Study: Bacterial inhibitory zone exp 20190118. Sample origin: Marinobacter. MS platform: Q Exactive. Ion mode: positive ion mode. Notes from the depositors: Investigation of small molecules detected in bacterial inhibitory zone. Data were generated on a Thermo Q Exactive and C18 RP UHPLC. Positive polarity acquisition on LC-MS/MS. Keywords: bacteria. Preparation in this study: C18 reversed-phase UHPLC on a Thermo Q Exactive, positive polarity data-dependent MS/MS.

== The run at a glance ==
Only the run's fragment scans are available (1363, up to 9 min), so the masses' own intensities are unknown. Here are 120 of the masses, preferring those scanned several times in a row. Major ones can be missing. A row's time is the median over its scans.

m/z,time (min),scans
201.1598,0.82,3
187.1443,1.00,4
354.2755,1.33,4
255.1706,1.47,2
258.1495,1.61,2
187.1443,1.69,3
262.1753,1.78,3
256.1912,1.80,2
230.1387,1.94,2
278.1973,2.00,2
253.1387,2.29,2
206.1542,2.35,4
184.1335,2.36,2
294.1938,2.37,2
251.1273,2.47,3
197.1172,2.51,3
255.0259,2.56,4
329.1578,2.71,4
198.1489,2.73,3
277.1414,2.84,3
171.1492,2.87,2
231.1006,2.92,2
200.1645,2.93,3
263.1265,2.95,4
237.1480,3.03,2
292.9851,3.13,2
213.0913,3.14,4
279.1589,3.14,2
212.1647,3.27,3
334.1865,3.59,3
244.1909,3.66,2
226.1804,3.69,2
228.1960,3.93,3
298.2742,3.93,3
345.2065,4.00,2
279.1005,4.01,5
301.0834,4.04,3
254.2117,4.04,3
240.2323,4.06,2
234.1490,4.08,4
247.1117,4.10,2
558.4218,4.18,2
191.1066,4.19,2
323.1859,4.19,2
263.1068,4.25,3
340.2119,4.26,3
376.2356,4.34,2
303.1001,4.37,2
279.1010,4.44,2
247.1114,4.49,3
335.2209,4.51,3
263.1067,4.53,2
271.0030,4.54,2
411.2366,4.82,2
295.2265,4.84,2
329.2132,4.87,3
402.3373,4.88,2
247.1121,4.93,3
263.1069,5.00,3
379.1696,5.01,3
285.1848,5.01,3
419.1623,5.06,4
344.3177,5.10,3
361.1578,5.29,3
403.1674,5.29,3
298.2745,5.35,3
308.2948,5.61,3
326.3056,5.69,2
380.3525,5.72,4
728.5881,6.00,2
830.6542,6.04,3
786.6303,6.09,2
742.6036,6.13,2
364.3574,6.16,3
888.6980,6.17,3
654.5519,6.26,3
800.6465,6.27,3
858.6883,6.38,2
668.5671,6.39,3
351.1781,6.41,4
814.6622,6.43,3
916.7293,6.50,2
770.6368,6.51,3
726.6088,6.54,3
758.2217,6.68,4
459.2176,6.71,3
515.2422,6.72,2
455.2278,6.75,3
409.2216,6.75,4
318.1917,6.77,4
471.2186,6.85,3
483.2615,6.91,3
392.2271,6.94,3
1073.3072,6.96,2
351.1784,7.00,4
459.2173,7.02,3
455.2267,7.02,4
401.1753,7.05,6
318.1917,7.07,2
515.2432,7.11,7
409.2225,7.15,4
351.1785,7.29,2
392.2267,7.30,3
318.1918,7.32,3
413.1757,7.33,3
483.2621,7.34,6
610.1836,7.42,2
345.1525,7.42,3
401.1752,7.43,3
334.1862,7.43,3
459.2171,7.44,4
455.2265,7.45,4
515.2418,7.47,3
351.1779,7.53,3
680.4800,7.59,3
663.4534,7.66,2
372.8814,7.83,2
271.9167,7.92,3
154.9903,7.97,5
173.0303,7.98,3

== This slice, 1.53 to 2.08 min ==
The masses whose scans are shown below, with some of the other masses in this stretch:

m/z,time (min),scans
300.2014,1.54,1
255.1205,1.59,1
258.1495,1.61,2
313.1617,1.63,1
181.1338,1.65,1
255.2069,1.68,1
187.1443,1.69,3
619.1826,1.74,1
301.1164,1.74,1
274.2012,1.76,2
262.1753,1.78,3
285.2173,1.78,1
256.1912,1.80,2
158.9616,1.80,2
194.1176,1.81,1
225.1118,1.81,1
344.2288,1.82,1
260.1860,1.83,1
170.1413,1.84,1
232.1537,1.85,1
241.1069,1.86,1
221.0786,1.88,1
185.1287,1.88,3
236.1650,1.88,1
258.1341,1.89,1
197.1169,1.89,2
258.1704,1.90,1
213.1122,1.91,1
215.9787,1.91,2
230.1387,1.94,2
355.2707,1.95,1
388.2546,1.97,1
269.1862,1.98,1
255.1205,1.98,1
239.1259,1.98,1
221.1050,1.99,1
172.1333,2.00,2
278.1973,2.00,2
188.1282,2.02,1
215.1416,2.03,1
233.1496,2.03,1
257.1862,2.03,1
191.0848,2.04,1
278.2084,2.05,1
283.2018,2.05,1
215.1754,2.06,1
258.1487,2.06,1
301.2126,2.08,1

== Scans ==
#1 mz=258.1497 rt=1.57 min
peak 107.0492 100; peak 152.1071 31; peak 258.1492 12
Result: Likely formula C16H19NO2 ([M+H]+, ion C16H20NO2+).
Peak formulas, by exact mass: 258.1492: C16H20NO2+ (precursor); 152.1071: C9H14NO+; 107.0492: C7H7O+

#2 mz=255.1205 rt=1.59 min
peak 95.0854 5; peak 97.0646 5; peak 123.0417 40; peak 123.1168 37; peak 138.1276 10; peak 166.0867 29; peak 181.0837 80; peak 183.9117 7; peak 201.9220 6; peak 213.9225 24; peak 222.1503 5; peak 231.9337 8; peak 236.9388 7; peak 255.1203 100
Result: Likely formula C11H20O5 ([M+Na]+, ion C11H20NaO5+).
Peak formulas, by exact mass: 255.1203: C11H20NaO5+ (precursor); 181.0837: C8H14NaO3+; 123.1168: C9H15+; 123.0417: C5H8NaO2+; 97.0646: C6H9O+; 95.0854: C7H11+

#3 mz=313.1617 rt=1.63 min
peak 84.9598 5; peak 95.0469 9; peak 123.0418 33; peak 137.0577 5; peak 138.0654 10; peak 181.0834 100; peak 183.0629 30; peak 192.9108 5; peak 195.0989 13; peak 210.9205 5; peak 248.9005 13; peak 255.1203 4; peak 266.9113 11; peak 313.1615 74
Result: Likely formula C14H26O6 ([M+Na]+, ion C14H26NaO6+).
Peak formulas, by exact mass: 313.1615: C14H26NaO6+ (precursor); 195.0989: C9H16NaO3+; 183.0629: C7H12NaO4+; 181.0834: C8H14NaO3+; 137.0577: C6H10NaO2+; 123.0418: C5H8NaO2+; 95.0469: C4H8NaO+

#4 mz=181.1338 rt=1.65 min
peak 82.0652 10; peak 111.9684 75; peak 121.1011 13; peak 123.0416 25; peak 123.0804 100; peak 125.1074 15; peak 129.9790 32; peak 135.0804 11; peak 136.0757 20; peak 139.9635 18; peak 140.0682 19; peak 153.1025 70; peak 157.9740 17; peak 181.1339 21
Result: Ion formula probably C10H17N2O+.
Peak formulas, by exact mass: 181.1339: C10H17N2O+ (precursor); 153.1025: C8H13N2O+; 136.0757: C8H10NO+; 135.0804: C9H11O+; 125.1074: C7H13N2+; 123.0804: C8H11O+; 121.1011: C9H13+; 82.0652: C5H8N+

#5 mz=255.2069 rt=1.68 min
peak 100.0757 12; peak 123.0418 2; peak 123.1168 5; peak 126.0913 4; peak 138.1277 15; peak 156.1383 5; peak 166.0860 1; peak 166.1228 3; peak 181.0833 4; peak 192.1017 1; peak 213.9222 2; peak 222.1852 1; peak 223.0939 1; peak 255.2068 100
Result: Composition C14H27N2O2+; not identified further. Class: Piperidines.
Peak formulas, by exact mass: 255.2068: C14H27N2O2+ (precursor); 166.1228: C10H16NO+; 156.1383: C9H18NO+; 138.1277: C9H16N+; 126.0913: C7H12NO+; 123.1168: C9H15+; 100.0757: C5H10NO+

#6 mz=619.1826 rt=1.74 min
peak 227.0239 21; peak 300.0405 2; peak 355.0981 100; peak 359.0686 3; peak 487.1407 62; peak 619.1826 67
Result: Precursor loses C5H8O4 to 487.1407. Tentative formulas, best first: C21H35N2O19+ 0.15. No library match.

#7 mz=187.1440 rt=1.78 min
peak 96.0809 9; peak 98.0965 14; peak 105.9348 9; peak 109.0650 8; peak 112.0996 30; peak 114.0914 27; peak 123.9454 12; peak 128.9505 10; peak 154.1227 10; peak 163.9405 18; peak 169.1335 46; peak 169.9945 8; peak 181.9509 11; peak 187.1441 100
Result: Likely formula C9H18N2O2 ([M+H]+, ion C9H19N2O2+).
Peak formulas, by exact mass: 187.1441: C9H19N2O2+ (precursor); 169.1335: C9H17N2O+; 114.0914: C6H12NO+; 109.0650: C7H9O+; 98.0965: C6H12N+; 96.0809: C6H10N+

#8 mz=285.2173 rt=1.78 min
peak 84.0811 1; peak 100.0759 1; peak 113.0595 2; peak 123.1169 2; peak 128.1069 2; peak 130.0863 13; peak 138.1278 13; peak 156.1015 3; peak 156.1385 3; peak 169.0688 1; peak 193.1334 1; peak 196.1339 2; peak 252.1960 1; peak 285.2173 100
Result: Likely formula C15H28N2O3 ([M+H]+, ion C15H29N2O3+).
Peak formulas, by exact mass: 285.2173: C15H29N2O3+ (precursor); 196.1339: C11H18NO2+; 156.1385: C9H18NO+; 156.1015: C8H14NO2+; 138.1278: C9H16N+; 130.0863: C6H12NO2+; 128.1069: C7H14NO+; 123.1169: C9H15+; 113.0595: C6H9O2+; 100.0759: C5H10NO+; 84.0811: C5H10N+

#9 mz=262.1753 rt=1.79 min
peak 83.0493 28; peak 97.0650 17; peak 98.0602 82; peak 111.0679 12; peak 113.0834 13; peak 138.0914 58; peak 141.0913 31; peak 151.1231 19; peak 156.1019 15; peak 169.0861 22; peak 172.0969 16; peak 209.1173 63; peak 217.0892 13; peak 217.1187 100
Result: Precursor loses C2H7N to 217.1187. Fragments with one fitting formula: 141.0913 C8H13O2+, 98.0602 C5H8NO+, 97.0650 C6H9O+, 83.0493 C5H7O+. Formula: undetermined. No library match.

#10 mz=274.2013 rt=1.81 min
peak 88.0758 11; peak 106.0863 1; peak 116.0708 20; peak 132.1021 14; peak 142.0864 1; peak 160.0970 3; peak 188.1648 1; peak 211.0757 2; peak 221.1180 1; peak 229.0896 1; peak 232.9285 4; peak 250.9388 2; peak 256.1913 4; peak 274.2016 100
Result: Ion formula probably C14H28NO4+.
Peak formulas, by exact mass: 274.2016: C14H28NO4+ (precursor); 256.1913: C14H26NO3+; 188.1648: C10H22NO2+; 160.0970: C7H14NO3+; 142.0864: C7H12NO2+; 132.1021: C6H14NO2+; 116.0708: C5H10NO2+; 106.0863: C4H12NO2+; 88.0758: C4H10NO+

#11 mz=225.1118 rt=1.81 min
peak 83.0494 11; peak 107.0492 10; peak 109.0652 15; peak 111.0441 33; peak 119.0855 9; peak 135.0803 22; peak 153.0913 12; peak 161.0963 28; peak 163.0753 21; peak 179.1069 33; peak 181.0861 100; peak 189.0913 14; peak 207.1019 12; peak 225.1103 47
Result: Composition C12H17O4+; not identified further.
Peak formulas, by exact mass: 225.1103: C12H17O4+ (precursor); 207.1019: C12H15O3+; 189.0913: C12H13O2+; 181.0861: C10H13O3+; 179.1069: C11H15O2+; 163.0753: C10H11O2+; 161.0963: C11H13O+; 153.0913: C9H13O2+; 135.0803: C9H11O+; 119.0855: C9H11+; 111.0441: C6H7O2+; 109.0652: C7H9O+; 107.0492: C7H7O+; 83.0494: C5H7O+

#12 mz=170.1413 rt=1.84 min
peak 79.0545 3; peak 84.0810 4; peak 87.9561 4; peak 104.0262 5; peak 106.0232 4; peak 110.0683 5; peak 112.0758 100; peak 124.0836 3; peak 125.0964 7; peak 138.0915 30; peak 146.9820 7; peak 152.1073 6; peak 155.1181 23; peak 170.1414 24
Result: Fragments with one fitting formula: 155.1181 C8H15N2O+, 125.0964 C8H13O+, 112.0758 C6H10NO+. Formula: undetermined. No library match.

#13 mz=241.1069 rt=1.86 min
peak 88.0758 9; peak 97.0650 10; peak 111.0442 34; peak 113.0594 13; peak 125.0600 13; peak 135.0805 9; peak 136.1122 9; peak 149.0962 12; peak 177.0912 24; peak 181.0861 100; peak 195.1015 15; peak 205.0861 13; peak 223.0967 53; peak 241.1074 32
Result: Composition C12H17O5+; not identified further.
Peak formulas, by exact mass: 241.1074: C12H17O5+ (precursor); 223.0967: C12H15O4+; 205.0861: C12H13O3+; 195.1015: C11H15O3+; 181.0861: C10H13O3+; 177.0912: C11H13O2+; 149.0962: C10H13O+; 135.0805: C9H11O+; 125.0600: C7H9O2+; 113.0594: C6H9O2+; 111.0442: C6H7O2+; 97.0650: C6H9O+

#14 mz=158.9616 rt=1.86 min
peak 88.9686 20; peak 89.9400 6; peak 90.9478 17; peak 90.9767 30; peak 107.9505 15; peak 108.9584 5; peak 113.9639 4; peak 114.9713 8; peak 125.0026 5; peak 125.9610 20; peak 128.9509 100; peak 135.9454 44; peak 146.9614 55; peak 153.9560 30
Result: Reads as salt cluster ion.

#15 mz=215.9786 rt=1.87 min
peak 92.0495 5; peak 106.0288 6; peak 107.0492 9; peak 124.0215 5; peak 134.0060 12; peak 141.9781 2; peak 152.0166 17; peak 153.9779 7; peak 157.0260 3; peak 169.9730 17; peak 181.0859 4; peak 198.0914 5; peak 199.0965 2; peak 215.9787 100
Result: [M+H]+ of C7H5NO3S2. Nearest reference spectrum 2-Benzothiazolesulfonic acid, O=S(=O)(O)c1nc2ccccc2s1; the fit is partial, so an isomer is as likely. Belongs to Benzothiazoles.
Peak formulas, by exact mass: 215.9787: C7H6NO3S2+ (precursor); 169.9730: C6H4NOS2+; 153.9779: C6H4NS2+; 152.0166: C7H6NOS+; 141.9781: C5H4NS2+; 134.0060: C7H4NS+; 124.0215: C6H6NS+; 106.0288: C6H4NO+; 92.0495: C6H6N+

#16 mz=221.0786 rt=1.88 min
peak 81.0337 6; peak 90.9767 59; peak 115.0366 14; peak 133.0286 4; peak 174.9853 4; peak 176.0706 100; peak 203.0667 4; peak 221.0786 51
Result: Ion formula probably C10H14NaO4+. This ion alone may not settle the call. Much of the strong signal is not assigned to this ion.

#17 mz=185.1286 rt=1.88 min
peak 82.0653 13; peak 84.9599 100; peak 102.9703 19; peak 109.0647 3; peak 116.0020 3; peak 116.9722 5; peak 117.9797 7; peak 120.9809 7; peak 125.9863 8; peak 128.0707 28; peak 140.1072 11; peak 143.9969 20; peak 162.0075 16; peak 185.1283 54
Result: Composition C9H17N2O2+; not identified further. A better scan would help confirm this. Much of the strong signal is not assigned to this ion.

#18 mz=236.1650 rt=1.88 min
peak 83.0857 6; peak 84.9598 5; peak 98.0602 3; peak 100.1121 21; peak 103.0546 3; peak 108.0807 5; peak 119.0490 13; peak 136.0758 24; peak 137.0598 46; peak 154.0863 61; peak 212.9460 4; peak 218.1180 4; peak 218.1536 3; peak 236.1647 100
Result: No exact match. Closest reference: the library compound, O=C(O)C(Cc1ccc(O)cc1)NC1CCCCC1 ([M+H]+ 264.1594), shifted by -27.9949 (-CO). So [M+H]+ of C14H21NO2. The scaffold is a hypothesis.
Peak formulas, by exact mass: 236.1647: C14H22NO2+ (precursor); 218.1536: C14H20NO+; 154.0863: C8H12NO2+; 137.0598: C8H9O2+; 136.0758: C8H10NO+; 119.0490: C8H7O+; 108.0807: C7H10N+; 100.1121: C6H14N+; 83.0857: C6H11+

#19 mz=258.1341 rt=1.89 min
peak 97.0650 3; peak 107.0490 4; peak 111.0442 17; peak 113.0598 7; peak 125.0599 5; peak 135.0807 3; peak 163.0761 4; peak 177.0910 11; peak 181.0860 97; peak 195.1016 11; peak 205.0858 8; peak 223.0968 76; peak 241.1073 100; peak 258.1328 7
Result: Composition C12H20NO5+; not identified further.
Peak formulas, by exact mass: 258.1328: C12H20NO5+ (precursor); 241.1073: C12H17O5+; 223.0968: C12H15O4+; 205.0858: C12H13O3+; 195.1016: C11H15O3+; 181.0860: C10H13O3+; 177.0910: C11H13O2+; 163.0761: C10H11O2+; 125.0599: C7H9O2+; 113.0598: C6H9O2+; 111.0442: C6H7O2+; 107.0490: C7H7O+

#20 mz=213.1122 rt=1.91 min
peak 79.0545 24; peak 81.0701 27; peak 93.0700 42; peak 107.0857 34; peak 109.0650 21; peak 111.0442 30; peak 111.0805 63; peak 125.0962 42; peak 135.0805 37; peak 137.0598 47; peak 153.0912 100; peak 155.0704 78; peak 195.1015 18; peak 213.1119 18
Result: Composition C11H17O4+; not identified further.
Peak formulas, by exact mass: 213.1119: C11H17O4+ (precursor); 195.1015: C11H15O3+; 155.0704: C8H11O3+; 153.0912: C9H13O2+; 137.0598: C8H9O2+; 135.0805: C9H11O+; 125.0962: C8H13O+; 111.0805: C7H11O+; 111.0442: C6H7O2+; 109.0650: C7H9O+; 107.0857: C8H11+; 93.0700: C7H9+; 81.0701: C6H9+; 79.0545: C6H7+

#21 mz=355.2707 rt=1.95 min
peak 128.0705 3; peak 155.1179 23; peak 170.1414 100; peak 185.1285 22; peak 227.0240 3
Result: Tentative formulas, best first: C18H35N4O3+ 0.60. If right, neutral C18H34N4O3, [M+H]+. Under C18H35N4O3+: peaks explained: 185.1285 C9H17N2O2+, 155.1179 C8H15N2O+. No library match.

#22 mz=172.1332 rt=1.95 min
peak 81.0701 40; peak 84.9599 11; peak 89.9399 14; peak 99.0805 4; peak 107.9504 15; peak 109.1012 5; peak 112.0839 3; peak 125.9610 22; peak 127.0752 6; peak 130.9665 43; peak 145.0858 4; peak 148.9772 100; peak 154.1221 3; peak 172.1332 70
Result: Composition C9H18NO2+; not identified further. Much of the strong signal is not assigned to this ion.

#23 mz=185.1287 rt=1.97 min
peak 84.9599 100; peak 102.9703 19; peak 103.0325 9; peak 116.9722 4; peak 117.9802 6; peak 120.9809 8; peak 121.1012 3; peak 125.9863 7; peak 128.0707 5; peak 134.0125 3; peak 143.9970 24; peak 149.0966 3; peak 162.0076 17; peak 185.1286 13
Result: Composition C9H17N2O2+; not identified further. A better scan would help confirm this. Much of the strong signal is not assigned to this ion.

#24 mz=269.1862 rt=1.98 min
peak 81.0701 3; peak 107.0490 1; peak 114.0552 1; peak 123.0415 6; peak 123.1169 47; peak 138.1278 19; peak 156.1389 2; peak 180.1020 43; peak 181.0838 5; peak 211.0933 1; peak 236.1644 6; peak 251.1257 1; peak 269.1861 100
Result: Composition C14H25N2O3+; not identified further. A better scan would help confirm this.
Peak formulas, by exact mass: 269.1861: C14H25N2O3+ (precursor); 180.1020: C10H14NO2+; 138.1278: C9H16N+; 123.1169: C9H15+; 81.0701: C6H9+

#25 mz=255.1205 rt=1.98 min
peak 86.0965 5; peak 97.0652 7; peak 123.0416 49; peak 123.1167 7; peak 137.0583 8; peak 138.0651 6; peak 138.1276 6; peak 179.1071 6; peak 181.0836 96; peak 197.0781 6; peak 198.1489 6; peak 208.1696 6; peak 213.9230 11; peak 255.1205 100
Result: Likely formula C11H20O5 ([M+Na]+, ion C11H20NaO5+). A better scan would help confirm this.
Peak formulas, by exact mass: 255.1205: C11H20NaO5+ (precursor); 197.0781: C8H14NaO4+; 181.0836: C8H14NaO3+; 179.1071: C11H15O2+; 137.0583: C6H10NaO2+; 123.1167: C9H15+; 123.0416: C5H8NaO2+; 97.0652: C6H9O+

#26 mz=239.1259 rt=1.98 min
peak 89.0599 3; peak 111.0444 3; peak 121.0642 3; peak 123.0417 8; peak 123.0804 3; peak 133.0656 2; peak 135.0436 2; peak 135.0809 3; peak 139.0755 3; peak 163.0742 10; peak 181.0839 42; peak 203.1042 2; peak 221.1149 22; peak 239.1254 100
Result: Likely formula C11H20O4 ([M+Na]+, ion C11H20NaO4+).
Peak formulas, by exact mass: 239.1254: C11H20NaO4+ (precursor); 221.1149: C11H18NaO3+; 181.0839: C8H14NaO3+; 139.0755: C8H11O2+; 135.0809: C9H11O+; 133.0656: C9H9O+; 123.0804: C8H11O+; 123.0417: C5H8NaO2+; 121.0642: C8H9O+; 111.0444: C6H7O2+; 89.0599: C4H9O2+

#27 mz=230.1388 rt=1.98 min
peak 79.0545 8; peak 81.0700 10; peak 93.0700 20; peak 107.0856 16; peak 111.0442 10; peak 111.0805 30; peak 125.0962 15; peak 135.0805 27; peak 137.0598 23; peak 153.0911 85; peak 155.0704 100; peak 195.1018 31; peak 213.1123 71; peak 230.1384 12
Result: Likely formula C11H16O4 ([M+NH4]+, ion C11H20NO4+).
Peak formulas, by exact mass: 230.1384: C11H20NO4+ (precursor); 213.1123: C11H17O4+; 195.1018: C11H15O3+; 155.0704: C8H11O3+; 153.0911: C9H13O2+; 137.0598: C8H9O2+; 135.0805: C9H11O+; 125.0962: C8H13O+; 111.0805: C7H11O+; 111.0442: C6H7O2+; 107.0856: C8H11+; 93.0700: C7H9+; 81.0700: C6H9+; 79.0545: C6H7+

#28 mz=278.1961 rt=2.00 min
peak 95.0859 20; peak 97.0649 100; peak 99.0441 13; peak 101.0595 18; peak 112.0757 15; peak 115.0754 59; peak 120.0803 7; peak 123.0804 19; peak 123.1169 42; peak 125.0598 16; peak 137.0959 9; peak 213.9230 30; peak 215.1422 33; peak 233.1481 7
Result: Ion formula probably C13H28NO5+. This spectrum alone may not be enough to confirm it.
Peak formulas, by exact mass: 137.0959: C9H13O+; 125.0598: C7H9O2+; 123.1169: C9H15+; 123.0804: C8H11O+; 115.0754: C6H11O2+; 101.0595: C5H9O2+; 99.0441: C5H7O2+; 97.0649: C6H9O+; 95.0859: C7H11+

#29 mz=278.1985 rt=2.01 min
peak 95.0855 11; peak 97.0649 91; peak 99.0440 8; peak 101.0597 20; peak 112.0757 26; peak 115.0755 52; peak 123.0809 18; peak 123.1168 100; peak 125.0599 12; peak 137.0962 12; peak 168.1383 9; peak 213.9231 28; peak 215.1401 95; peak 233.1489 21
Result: Formula: undetermined. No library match.

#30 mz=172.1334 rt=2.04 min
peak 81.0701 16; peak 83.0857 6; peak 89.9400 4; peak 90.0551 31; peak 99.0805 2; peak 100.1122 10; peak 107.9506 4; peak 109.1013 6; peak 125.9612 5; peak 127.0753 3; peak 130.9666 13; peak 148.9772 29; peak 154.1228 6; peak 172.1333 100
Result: Composition C9H18NO2+; not identified further.
Peak formulas, by exact mass: 172.1333: C9H18NO2+ (precursor); 154.1228: C9H16NO+; 127.0753: C7H11O2+; 109.1013: C8H13+; 100.1122: C6H14N+; 99.0805: C6H11O+; 90.0551: C3H8NO2+; 83.0857: C6H11+; 81.0701: C6H9+

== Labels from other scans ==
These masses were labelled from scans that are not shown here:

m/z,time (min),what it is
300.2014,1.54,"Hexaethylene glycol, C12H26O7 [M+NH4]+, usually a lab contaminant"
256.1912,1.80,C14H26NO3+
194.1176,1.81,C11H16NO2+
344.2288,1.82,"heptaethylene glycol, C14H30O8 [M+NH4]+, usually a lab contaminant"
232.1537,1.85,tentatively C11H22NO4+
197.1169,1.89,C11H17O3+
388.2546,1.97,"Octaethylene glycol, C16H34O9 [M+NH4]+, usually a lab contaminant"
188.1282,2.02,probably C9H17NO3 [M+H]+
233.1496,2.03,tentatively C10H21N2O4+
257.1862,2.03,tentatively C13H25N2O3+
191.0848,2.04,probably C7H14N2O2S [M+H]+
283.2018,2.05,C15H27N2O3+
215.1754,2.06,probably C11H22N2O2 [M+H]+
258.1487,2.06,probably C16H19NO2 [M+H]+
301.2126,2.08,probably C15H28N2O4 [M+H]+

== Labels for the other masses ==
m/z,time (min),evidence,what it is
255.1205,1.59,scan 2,probably C11H20O5 [M+Na]+
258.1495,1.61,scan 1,probably C16H19NO2 [M+H]+
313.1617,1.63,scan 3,probably C14H26O6 [M+Na]+
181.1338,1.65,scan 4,tentatively C10H17N2O+
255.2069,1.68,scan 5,C14H27N2O2+
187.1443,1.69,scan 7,probably C9H18N2O2 [M+H]+
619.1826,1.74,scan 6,not assigned
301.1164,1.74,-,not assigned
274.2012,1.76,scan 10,tentatively C14H28NO4+
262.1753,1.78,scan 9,not assigned
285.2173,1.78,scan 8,probably C15H28N2O3 [M+H]+
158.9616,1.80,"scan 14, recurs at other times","probably a salt cluster ion (perhaps background, or a peak's tail)"
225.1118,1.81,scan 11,C12H17O4+
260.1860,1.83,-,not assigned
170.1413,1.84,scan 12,not assigned
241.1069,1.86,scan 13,C12H17O5+
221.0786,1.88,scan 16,tentatively C10H14NaO4+ (the spectrum may be mixed)
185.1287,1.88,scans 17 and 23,probably C9H17N2O2+ (the spectrum may be mixed)
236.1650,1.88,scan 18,probably C14H21NO2 [M+H]+
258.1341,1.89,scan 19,C12H20NO5+
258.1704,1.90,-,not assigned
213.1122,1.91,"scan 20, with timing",probably [M+H]+ of the molecule that gives 230.1387 (C11H16O4)
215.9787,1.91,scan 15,"tentatively 2-Benzothiazolesulfonic acid or an isomer, C7H5NO3S2 [M+H]+, usually a lab contaminant"
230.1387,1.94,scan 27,probably C11H16O4 [M+NH4]+
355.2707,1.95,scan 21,not assigned
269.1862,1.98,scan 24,probably C14H25N2O3+
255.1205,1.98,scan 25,probably C11H20O5 [M+Na]+
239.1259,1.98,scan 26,probably C11H20O4 [M+Na]+
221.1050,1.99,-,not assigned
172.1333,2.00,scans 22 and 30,probably C9H18NO2+ (the spectrum may be mixed)
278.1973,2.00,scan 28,tentatively C13H28NO5+
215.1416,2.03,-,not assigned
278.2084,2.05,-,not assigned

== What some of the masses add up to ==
- At 1.94 min, 2 masses probably come from one molecule, C11H16O4: 230.1387 [M+NH4]+ and 213.1122 [M+H]+.